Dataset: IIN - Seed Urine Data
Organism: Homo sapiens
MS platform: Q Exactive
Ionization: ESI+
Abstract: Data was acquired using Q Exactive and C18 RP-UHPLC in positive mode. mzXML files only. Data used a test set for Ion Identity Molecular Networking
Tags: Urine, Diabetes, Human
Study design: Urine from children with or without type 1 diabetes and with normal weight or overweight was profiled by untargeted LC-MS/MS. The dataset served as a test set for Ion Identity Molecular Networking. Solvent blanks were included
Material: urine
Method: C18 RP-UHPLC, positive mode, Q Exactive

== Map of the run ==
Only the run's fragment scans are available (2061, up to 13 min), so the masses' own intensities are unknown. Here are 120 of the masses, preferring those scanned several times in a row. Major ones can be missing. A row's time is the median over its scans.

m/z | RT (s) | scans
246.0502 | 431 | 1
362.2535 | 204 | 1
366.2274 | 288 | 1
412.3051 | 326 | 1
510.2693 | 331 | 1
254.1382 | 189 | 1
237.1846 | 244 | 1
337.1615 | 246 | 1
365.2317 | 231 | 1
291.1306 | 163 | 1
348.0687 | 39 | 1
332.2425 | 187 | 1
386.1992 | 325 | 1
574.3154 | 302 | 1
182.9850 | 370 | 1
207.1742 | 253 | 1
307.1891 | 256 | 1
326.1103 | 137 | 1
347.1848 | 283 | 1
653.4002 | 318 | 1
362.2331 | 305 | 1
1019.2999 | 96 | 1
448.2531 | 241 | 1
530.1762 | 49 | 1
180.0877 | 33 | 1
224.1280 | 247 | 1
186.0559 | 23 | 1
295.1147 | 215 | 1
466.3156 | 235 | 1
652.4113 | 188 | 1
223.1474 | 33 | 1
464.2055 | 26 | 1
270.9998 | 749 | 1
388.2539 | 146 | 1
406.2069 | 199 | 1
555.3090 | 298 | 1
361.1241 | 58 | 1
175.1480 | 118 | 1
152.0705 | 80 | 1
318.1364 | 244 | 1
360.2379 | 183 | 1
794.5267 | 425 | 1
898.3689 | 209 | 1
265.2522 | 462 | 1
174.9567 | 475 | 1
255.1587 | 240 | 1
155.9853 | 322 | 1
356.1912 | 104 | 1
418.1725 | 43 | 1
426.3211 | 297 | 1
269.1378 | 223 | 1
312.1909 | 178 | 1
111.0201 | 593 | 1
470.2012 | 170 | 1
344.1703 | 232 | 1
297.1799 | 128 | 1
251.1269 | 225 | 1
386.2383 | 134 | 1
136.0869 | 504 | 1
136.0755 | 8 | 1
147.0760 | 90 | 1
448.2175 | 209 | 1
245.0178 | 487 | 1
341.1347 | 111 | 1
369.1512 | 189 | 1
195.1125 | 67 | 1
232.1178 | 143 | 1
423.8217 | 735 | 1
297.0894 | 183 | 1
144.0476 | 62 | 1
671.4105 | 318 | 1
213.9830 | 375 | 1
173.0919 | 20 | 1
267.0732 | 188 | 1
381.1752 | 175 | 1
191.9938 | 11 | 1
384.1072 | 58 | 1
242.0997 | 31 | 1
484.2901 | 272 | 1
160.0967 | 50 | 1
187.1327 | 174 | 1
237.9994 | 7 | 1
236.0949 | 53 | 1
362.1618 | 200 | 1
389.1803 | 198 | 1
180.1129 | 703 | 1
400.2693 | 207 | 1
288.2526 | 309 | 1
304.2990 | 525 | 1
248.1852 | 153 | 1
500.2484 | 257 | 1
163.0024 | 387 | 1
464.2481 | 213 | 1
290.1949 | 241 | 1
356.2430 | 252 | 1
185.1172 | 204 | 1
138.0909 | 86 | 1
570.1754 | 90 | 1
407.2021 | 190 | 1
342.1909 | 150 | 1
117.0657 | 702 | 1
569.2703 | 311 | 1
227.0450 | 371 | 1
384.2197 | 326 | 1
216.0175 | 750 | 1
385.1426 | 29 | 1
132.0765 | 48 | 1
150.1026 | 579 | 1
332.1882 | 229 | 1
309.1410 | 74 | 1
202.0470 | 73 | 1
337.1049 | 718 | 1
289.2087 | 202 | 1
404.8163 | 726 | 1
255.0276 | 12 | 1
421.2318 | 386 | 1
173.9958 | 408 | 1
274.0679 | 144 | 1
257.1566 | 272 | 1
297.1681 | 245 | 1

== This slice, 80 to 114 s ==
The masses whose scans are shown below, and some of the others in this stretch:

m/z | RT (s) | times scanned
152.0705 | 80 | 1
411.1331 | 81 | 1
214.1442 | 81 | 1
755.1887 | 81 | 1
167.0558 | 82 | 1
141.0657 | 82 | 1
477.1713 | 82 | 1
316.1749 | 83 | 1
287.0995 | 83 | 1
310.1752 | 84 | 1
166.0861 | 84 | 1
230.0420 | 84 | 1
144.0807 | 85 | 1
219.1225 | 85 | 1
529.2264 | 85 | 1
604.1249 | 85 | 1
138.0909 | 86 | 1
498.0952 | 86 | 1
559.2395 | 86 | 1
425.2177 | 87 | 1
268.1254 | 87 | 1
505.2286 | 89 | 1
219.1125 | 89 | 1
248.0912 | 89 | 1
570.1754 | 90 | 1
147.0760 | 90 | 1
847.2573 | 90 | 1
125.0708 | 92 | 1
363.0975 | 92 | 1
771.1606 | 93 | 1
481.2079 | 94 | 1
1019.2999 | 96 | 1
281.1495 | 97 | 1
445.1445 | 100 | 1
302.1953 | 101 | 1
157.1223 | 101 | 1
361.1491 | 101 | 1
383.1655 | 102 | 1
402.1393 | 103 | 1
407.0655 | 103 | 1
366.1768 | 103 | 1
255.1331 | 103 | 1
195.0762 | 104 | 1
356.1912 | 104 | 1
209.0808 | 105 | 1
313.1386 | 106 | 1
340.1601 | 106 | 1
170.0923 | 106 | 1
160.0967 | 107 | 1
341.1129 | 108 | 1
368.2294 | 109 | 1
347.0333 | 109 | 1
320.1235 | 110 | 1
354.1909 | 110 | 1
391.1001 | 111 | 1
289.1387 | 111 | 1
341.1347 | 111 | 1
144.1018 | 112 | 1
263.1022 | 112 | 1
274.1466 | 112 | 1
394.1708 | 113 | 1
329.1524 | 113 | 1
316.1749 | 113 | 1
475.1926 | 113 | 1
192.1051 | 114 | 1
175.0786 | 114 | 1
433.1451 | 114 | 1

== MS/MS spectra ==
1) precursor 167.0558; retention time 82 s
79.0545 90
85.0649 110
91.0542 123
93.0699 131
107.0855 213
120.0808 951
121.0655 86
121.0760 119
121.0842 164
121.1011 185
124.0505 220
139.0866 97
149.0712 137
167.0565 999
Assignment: C6H7N4O2+; most likely C6H6N4O2 as [M+H]+. No structure assigned. Some main peaks are unassigned, so the spectrum may be mixed.

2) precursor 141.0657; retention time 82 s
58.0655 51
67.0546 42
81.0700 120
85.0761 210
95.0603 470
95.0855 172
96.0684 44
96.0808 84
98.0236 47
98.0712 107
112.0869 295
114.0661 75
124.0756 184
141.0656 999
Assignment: C6H9N2O2+; most likely C6H8N2O2 as [M+H]+. No structure assigned.

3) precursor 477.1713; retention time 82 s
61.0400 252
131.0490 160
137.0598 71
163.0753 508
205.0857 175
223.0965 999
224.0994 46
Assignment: Tentative composition C19H29N2O12+. Another ion of the same compound would help confirm this. Estimated probability 0.66.
Peak assignments: 131.0490 C9H7O+; 137.0598 C8H9O2+; 163.0753 C10H11O2+; 205.0857 C12H13O3+; 223.0965 C12H15O4+

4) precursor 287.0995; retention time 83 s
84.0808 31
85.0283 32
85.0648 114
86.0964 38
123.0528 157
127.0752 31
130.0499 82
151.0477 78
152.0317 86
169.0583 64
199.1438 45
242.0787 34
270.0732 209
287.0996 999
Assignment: [M+Na]+ of C13H16N2O4; best candidate, uncertain: Phenylacetylglutamine, NC(=O)CCC(NC(=O)Cc1ccccc1)C(=O)O. Estimated probability 0.58. Likely class: Carboxylic acids and derivatives. This scan alone may not settle the call.
Peak assignments: 84.0808 C5H10N+; 85.0283 C4H5O2+; 85.0648 C5H9O+; 86.0964 C5H12N+; 123.0528 C4H8N2NaO+; 127.0752 C7H11O2+; 130.0499 C5H8NO3+; 151.0477 C5H8N2NaO2+; 152.0317 C5H7NNaO3+; 169.0583 C5H10N2NaO3+; 242.0787 C12H13NNaO3+ (CH3NO lost); 270.0732 C13H13NNaO4+ (NH3 lost); 287.0996 C13H16N2NaO4+ precursor
Candidates for C13H16N2O4 [M+Na]+, with the chance of each: Phenylacetylglutamine, NC(=O)CCC(NC(=O)Cc1ccccc1)C(=O)O (0.58); something else (0.42)

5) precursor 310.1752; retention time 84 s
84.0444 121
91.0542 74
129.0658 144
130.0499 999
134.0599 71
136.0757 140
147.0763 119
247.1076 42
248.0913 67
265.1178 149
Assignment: Tentative composition C15H24N3O4+. Estimated probability 0.89. Likely class: Carboxylic acids and derivatives.
Peak assignments: 84.0444 C4H6NO+; 91.0542 C7H7+; 129.0658 C5H9N2O2+; 130.0499 C5H8NO3+; 134.0599 C8H8NO+; 136.0757 C8H10NO+; 147.0763 C5H11N2O3+; 247.1076 C13H15N2O3+; 265.1178 C13H17N2O4+ (C2H7N lost)

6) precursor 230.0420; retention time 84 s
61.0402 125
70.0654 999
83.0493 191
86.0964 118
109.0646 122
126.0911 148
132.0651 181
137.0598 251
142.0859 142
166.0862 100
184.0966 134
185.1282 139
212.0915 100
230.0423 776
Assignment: Tentative composition C7H13KNO5+. Estimated probability 0.63.
Peak assignments: 70.0654 C4H8N+; 83.0493 C5H7O+; 86.0964 C5H12N+; 109.0646 C7H9O+; 132.0651 C5H10NO3+ (C2H3KO2 lost); 230.0423 C7H13KNO5+ precursor

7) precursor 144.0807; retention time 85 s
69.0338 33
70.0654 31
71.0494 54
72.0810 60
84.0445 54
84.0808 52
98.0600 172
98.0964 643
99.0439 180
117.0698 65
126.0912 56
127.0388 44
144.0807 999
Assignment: Tentative composition C10H10N+. This scan alone may not settle the call.

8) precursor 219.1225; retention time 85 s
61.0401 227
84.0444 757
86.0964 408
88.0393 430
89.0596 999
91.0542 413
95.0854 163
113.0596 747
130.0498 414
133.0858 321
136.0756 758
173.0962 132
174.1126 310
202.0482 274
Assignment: Low-mass fragments fit 174.1126 C8H16NO3+, 136.0756 C8H10NO+, 133.0858 C6H13O3+, 113.0596 C6H9O2+, 95.0854 C7H11+, 89.0596 C4H9O2+, 86.0964 C5H12N+, 84.0444 C4H6NO+. Formula: undetermined. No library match.

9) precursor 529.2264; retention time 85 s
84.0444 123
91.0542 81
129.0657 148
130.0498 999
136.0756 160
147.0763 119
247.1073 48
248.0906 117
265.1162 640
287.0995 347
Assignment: Comes out with scan 4, and together they fit one molecule, C13H16N2O4, as [M+Na]+ there and [2M+H]+ here. So this ion is probably C26H33N4O8+.
Peak assignments: 84.0444 C4H6NO+; 91.0542 C7H7+; 129.0657 C5H9N2O2+; 130.0498 C5H8NO3+; 136.0756 C8H10NO+; 147.0763 C5H11N2O3+; 247.1073 C13H15N2O3+

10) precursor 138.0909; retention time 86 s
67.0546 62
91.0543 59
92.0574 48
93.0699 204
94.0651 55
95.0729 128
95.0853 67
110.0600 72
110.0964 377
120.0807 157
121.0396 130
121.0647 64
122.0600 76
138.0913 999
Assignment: Ion formula C8H12NO+; adduct and structure open. Estimated probability 1.00.
Peak assignments: 67.0546 C5H7+ (C3H5NO lost); 91.0543 C7H7+ (CH5NO lost); 93.0699 C7H9+ (CH3NO lost); 94.0651 C6H8N+ (C2H4O lost); 95.0853 C7H11+ (HNCO lost); 110.0600 C6H8NO+ (C2H4 lost); 110.0964 C7H12N+ (CO lost); 120.0807 C8H10N+ (H2O lost); 121.0647 C8H9O+ (NH3 lost); 122.0600 C7H8NO+ (CH4 lost); 138.0913 C8H12NO+ precursor

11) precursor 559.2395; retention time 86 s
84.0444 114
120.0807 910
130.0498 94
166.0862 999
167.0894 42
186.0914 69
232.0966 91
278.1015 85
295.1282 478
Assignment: Low-mass fragments fit 130.0498 C5H8NO3+, 120.0807 C8H10N+, 84.0444 C4H6NO+. Candidate ion formulas, none certain: C27H35N4O9+, score 0.12. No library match.

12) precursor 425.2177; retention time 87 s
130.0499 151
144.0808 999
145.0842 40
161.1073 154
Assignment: Candidate ion formulas, none certain: C23H29N4O4+, score 0.69. If right, neutral C23H28N4O4, [M+H]+. Assuming C23H29N4O4+: fragments: 161.1073 C10H13N2+, 144.0808 C10H10N+, 130.0499 C5H8NO3+. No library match.

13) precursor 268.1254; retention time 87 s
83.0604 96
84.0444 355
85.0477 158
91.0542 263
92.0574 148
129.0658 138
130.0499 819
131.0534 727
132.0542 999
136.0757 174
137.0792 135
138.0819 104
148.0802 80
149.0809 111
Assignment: Low-mass fragments fit 149.0809 C6H13O4+, 130.0499 C5H8NO3+, 129.0658 C5H9N2O2+, 84.0444 C4H6NO+, 83.0604 C4H7N2+. Formula: undetermined. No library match.

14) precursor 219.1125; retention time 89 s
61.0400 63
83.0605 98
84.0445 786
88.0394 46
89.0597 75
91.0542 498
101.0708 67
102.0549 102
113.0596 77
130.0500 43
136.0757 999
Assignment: C12H15N2O2+; most likely C12H14N2O2 as [M+H]+. No structure assigned. Estimated probability 0.85.
Peak assignments: 83.0605 C4H7N2+; 84.0445 C4H6NO+; 88.0394 C3H6NO2+; 91.0542 C7H7+; 101.0708 C4H9N2O+; 102.0549 C4H8NO2+; 113.0596 C6H9O2+; 136.0757 C8H10NO+ (C4H5NO lost)

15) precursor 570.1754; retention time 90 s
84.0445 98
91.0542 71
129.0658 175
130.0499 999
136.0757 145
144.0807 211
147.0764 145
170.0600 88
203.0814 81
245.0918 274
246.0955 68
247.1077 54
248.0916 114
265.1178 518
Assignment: Low-mass fragments fit 147.0764 C5H11N2O3+, 144.0807 C10H10N+, 136.0757 C8H10NO+, 130.0499 C5H8NO3+, 129.0658 C5H9N2O2+, 91.0542 C7H7+, 84.0445 C4H6NO+. Formula: undetermined. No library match.

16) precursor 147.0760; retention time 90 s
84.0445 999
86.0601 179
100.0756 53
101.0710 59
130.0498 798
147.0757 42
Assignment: Putatively Glutamine (C5H10N2O3, [M+H]+): N=C(O)CCC(N)C(=O)O. (Organic acids and derivatives / Carboxylic acids and derivatives).
Peak assignments: 84.0445 C4H6NO+ (CH5NO2 lost); 101.0710 C4H9N2O+ (CH2O2 lost); 130.0498 C5H8NO3+ (NH3 lost); 147.0757 C5H11N2O3+ precursor

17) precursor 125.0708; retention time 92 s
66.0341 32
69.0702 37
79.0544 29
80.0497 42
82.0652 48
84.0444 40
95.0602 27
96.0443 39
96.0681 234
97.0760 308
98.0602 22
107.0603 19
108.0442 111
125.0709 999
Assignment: C6H9N2O+; most likely C6H8N2O as [M+H]+. No structure assigned. Estimated probability 0.83.
Peak assignments: 66.0341 C4H4N+ (C2H5NO lost); 69.0702 C5H9+ (CN2O lost); 80.0497 C5H6N+ (CH3NO lost); 82.0652 C5H8N+ (HNCO lost); 84.0444 C4H6NO+ (C2H3N lost); 95.0602 C5H7N2+ (CH2O lost); 96.0443 C5H6NO+ (CH3N lost); 97.0760 C5H9N2+ (CO lost); 98.0602 C5H8NO+ (HCN lost); 107.0603 C6H7N2+ (H2O lost); 108.0442 C6H6NO+ (NH3 lost); 125.0709 C6H9N2O+ precursor

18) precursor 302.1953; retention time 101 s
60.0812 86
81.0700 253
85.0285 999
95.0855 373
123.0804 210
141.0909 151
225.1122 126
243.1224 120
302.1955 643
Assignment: CAR 8:1;O, C15H27NO5, [M+H]+; acylcarnitine by its class-specific fragments. The places of the oxygens and of any double bond are not determined.
Peak assignments: 60.0812 C3H10N+; 81.0700 C6H9+; 85.0285 C4H5O2+; 95.0855 C7H11+; 123.0804 C8H11O+; 141.0909 C8H13O2+; 225.1122 C12H17O4+; 243.1224 C12H19O5+ (C3H9N lost); 302.1955 C15H28NO5+ precursor

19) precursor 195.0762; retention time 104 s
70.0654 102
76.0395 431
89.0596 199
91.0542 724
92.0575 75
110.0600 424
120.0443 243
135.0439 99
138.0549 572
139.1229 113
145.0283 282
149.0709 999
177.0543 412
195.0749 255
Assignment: Ion formula C9H11N2O3+; adduct and structure open. Estimated probability 1.00.
Peak assignments: 70.0654 C4H8N+; 76.0395 C2H6NO2+; 91.0542 C7H7+; 110.0600 C6H8NO+ (C3H3NO2 lost); 120.0443 C7H6NO+ (C2H5NO2 lost); 135.0439 C8H7O2+ (CH4N2O lost); 138.0549 C7H8NO2+ (C2H3NO lost); 149.0709 C8H9N2O+ (CH2O2 lost); 195.0749 C9H11N2O3+ precursor

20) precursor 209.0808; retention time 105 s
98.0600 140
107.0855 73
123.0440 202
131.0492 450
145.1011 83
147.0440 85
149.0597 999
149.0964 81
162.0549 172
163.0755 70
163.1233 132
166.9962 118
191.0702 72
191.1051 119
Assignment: Ion formula C11H13O4+; adduct and structure open. Estimated probability 1.00.
Peak assignments: 107.0855 C8H11+; 123.0440 C7H7O2+ (C4H6O2 lost); 131.0492 C9H7O+ (C2H6O3 lost); 147.0440 C9H7O2+ (C2H6O2 lost); 149.0597 C9H9O2+ (C2H4O2 lost); 163.0755 C10H11O2+ (CH2O2 lost); 191.0702 C11H11O3+ (H2O lost)
Candidates for C11H12O4 [M+H]+, with the chance of each: 5-(3,4-Dihydroxybenzyl)-4,5-dihydrofuran-2(3H)-one, O=C1CCC(Cc2ccc(O)c(O)c2)O1 (0.31); 5-(3,4-dihydroxyphenyl)pent-4-enoic acid, O=C(O)CCC=Cc1ccc(O)c(O)c1 (in silico) (0.05); something else (0.64)

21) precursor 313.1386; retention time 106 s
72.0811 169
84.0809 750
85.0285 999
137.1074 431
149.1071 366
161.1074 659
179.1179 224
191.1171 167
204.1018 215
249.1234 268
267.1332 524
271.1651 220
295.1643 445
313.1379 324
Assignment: Tentative composition C14H21N2O6+. Estimated probability 0.86.
Peak assignments: 72.0811 C4H10N+; 84.0809 C5H10N+; 85.0285 C4H5O2+; 137.1074 C8H13N2+; 149.1071 C9H13N2+; 161.1074 C10H13N2+; 179.1179 C10H15N2O+; 191.1171 C11H15N2O+; 204.1018 C12H14NO2+; 249.1234 C13H17N2O3+ (CH2O2 + H2O lost); 267.1332 C13H19N2O4+ (CH2O2 lost); 313.1379 C14H21N2O6+ precursor
Candidates, with the chance of each: Prulaurasin, N#CC(OC1OC(CO)C(O)C(O)C1O)c1ccccc1 as [M+NH4]+ (0.26); Cc1cc(NC2OC(C)C(O)C(O)C2O)c([N+](=O)[O-])cc1C as [M+H]+ (0.04); something else (0.70)

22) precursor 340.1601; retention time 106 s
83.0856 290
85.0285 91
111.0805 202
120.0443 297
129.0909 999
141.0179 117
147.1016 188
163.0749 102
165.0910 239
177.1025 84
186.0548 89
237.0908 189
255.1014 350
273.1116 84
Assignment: Ion formula C13H26NO9+; adduct and structure open. Estimated probability 0.99.
Peak assignments: 83.0856 C6H11+; 85.0285 C4H5O2+; 111.0805 C7H11O+; 129.0909 C7H13O2+; 141.0179 C6H5O4+; 147.1016 C7H15O3+; 163.0749 C10H11O2+; 165.0910 C10H13O2+; 186.0548 C11H8NO2+

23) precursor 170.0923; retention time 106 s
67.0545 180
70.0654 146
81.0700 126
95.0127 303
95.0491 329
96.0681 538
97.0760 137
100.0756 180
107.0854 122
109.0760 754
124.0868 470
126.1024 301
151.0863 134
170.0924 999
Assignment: C7H12N3O2+; most likely C7H11N3O2 as [M+H]+. No structure assigned. Estimated probability 0.96.
Peak assignments: 67.0545 C5H7+; 70.0654 C4H8N+; 81.0700 C6H9+ (CH3N3O2 lost); 95.0127 C5H3O2+ (C2H9N3 lost); 95.0491 C6H7O+ (CH5N3O lost); 97.0760 C5H9N2+ (C2H3NO2 lost); 100.0756 C5H10NO+ (C2H2N2O lost); 109.0760 C6H9N2+ (CH3NO2 lost); 124.0868 C6H10N3+ (CH2O2 lost); 126.1024 C6H12N3+ (CO2 lost); 170.0924 C7H12N3O2+ precursor
Candidates for C7H11N3O2 [M+H]+, with the chance of each: 3-methylhistidine, Cn1cncc1CC(N)C(=O)O (0.43); 1-Methyl-L-histidine, Cn1cnc(CC(N)C(=O)O)c1 (0.11); something else (0.46)

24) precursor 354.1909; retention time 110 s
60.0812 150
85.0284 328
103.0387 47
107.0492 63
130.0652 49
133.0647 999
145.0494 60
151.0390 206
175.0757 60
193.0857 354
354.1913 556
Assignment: Tentative composition C18H28NO6+. Estimated probability 0.61.
Peak assignments: 60.0812 C3H10N+; 85.0284 C4H5O2+; 103.0387 C4H7O3+; 107.0492 C7H7O+; 130.0652 C9H8N+; 133.0647 C9H9O+; 145.0494 C6H9O4+; 151.0390 C8H7O3+; 175.0757 C11H11O2+; 193.0857 C11H13O3+; 354.1913 C18H28NO6+ precursor

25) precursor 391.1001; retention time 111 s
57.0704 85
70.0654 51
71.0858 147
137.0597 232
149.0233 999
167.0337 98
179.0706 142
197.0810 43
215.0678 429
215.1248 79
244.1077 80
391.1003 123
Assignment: Tentative composition C17H20NaO9+. Another ion of the same compound would help confirm this. Estimated probability 0.78.
Peak assignments: 57.0704 C4H9+; 71.0858 C5H11+; 137.0597 C8H9O2+; 149.0233 C8H5O3+; 167.0337 C8H7O4+; 179.0706 C10H11O3+; 197.0810 C10H13O4+; 215.0678 C11H12NaO3+; 391.1003 C17H20NaO9+ precursor

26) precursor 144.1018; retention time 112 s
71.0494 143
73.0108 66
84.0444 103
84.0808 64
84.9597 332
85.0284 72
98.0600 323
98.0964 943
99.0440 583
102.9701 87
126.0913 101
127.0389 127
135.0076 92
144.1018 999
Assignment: Ion formula C7H14NO2+; adduct and structure open. Estimated probability 1.00.
Peak assignments: 71.0494 C4H7O+ (C3H7NO lost); 84.0444 C4H6NO+ (C3H8O lost); 84.0808 C5H10N+ (C2H4O2 lost); 85.0284 C4H5O2+ (C3H9N lost); 98.0600 C5H8NO+ (C2H6O lost); 98.0964 C6H12N+ (CH2O2 lost); 99.0440 C5H7O2+ (C2H7N lost); 126.0913 C7H12NO+ (H2O lost); 144.1018 C7H14NO2+ precursor

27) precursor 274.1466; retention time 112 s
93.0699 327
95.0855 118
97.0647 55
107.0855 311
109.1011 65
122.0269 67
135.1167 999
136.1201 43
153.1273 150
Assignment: Ion formula C13H24NO3S+; adduct and structure open. Estimated probability 0.99.
Peak assignments: 93.0699 C7H9+; 95.0855 C7H11+; 97.0647 C6H9O+; 107.0855 C8H11+; 109.1011 C8H13+; 122.0269 C3H8NO2S+; 135.1167 C10H15+; 153.1273 C10H17O+

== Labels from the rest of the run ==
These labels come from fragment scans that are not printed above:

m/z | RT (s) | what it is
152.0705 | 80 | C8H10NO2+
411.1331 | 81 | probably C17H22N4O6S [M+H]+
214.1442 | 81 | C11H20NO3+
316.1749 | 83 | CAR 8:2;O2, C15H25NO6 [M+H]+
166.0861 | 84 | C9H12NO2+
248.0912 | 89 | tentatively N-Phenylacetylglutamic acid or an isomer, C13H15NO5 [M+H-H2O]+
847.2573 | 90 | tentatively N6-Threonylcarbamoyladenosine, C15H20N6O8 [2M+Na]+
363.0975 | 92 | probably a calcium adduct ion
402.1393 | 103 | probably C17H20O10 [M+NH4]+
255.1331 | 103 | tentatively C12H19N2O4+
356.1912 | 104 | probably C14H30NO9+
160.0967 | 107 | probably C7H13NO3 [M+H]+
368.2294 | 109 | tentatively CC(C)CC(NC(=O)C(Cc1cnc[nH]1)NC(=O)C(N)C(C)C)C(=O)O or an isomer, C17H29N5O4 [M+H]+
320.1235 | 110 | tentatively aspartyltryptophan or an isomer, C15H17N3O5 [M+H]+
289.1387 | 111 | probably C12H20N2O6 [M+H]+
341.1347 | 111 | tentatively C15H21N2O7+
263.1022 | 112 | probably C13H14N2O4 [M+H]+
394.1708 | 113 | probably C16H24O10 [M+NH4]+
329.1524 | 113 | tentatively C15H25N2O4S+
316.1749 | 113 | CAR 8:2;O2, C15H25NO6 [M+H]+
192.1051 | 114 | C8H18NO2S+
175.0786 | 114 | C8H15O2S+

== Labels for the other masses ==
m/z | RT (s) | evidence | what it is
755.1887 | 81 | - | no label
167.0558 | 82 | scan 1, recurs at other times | probably C6H6N4O2 [M+H]+ (the spectrum may be mixed) (perhaps background, or a peak's tail)
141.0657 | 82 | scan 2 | probably C6H8N2O2 [M+H]+
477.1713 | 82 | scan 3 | tentatively C19H29N2O12+
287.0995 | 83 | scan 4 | tentatively Phenylacetylglutamine, C13H16N2O4 [M+Na]+
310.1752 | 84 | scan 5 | tentatively C15H24N3O4+
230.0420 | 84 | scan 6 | tentatively C7H13KNO5+
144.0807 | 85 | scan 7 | tentatively C10H10N+
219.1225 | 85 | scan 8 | no label
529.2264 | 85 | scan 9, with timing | probably [2M+H]+ of the molecule that gives 287.0995 (tentatively Phenylacetylglutamine)
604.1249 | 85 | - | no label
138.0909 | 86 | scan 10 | C8H12NO+
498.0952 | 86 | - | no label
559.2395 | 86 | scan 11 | no label
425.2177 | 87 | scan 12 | no label
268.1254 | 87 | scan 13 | no label
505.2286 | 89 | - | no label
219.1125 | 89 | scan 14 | probably C12H14N2O2 [M+H]+
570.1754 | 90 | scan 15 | no label
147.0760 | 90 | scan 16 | putatively Glutamine, C5H10N2O3 [M+H]+
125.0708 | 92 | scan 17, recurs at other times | probably C6H8N2O [M+H]+ (perhaps background, or a peak's tail)
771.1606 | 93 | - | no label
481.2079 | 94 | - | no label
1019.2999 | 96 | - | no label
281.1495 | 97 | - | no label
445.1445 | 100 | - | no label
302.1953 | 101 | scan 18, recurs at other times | CAR 8:1;O, C15H27NO5 [M+H]+ (perhaps background, or a peak's tail)
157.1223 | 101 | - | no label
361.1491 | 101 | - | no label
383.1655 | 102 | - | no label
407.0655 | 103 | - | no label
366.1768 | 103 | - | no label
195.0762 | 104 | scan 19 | C9H11N2O3+
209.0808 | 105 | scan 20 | C11H13O4+
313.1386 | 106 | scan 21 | tentatively C14H21N2O6+
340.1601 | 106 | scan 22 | C13H26NO9+
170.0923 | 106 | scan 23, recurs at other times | probably C7H11N3O2 [M+H]+ (perhaps background, or a peak's tail)
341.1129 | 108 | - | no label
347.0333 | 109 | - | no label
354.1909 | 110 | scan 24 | tentatively C18H28NO6+
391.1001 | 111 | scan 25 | tentatively C17H20NaO9+
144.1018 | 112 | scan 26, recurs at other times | C7H14NO2+ (perhaps background, or a peak's tail)
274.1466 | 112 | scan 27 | C13H24NO3S+
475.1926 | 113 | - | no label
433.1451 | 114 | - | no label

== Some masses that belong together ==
- At 83 s, 2 masses probably come from one molecule, tentatively Phenylacetylglutamine (C13H16N2O4): 287.0995 [M+Na]+ and 529.2264 [2M+H]+.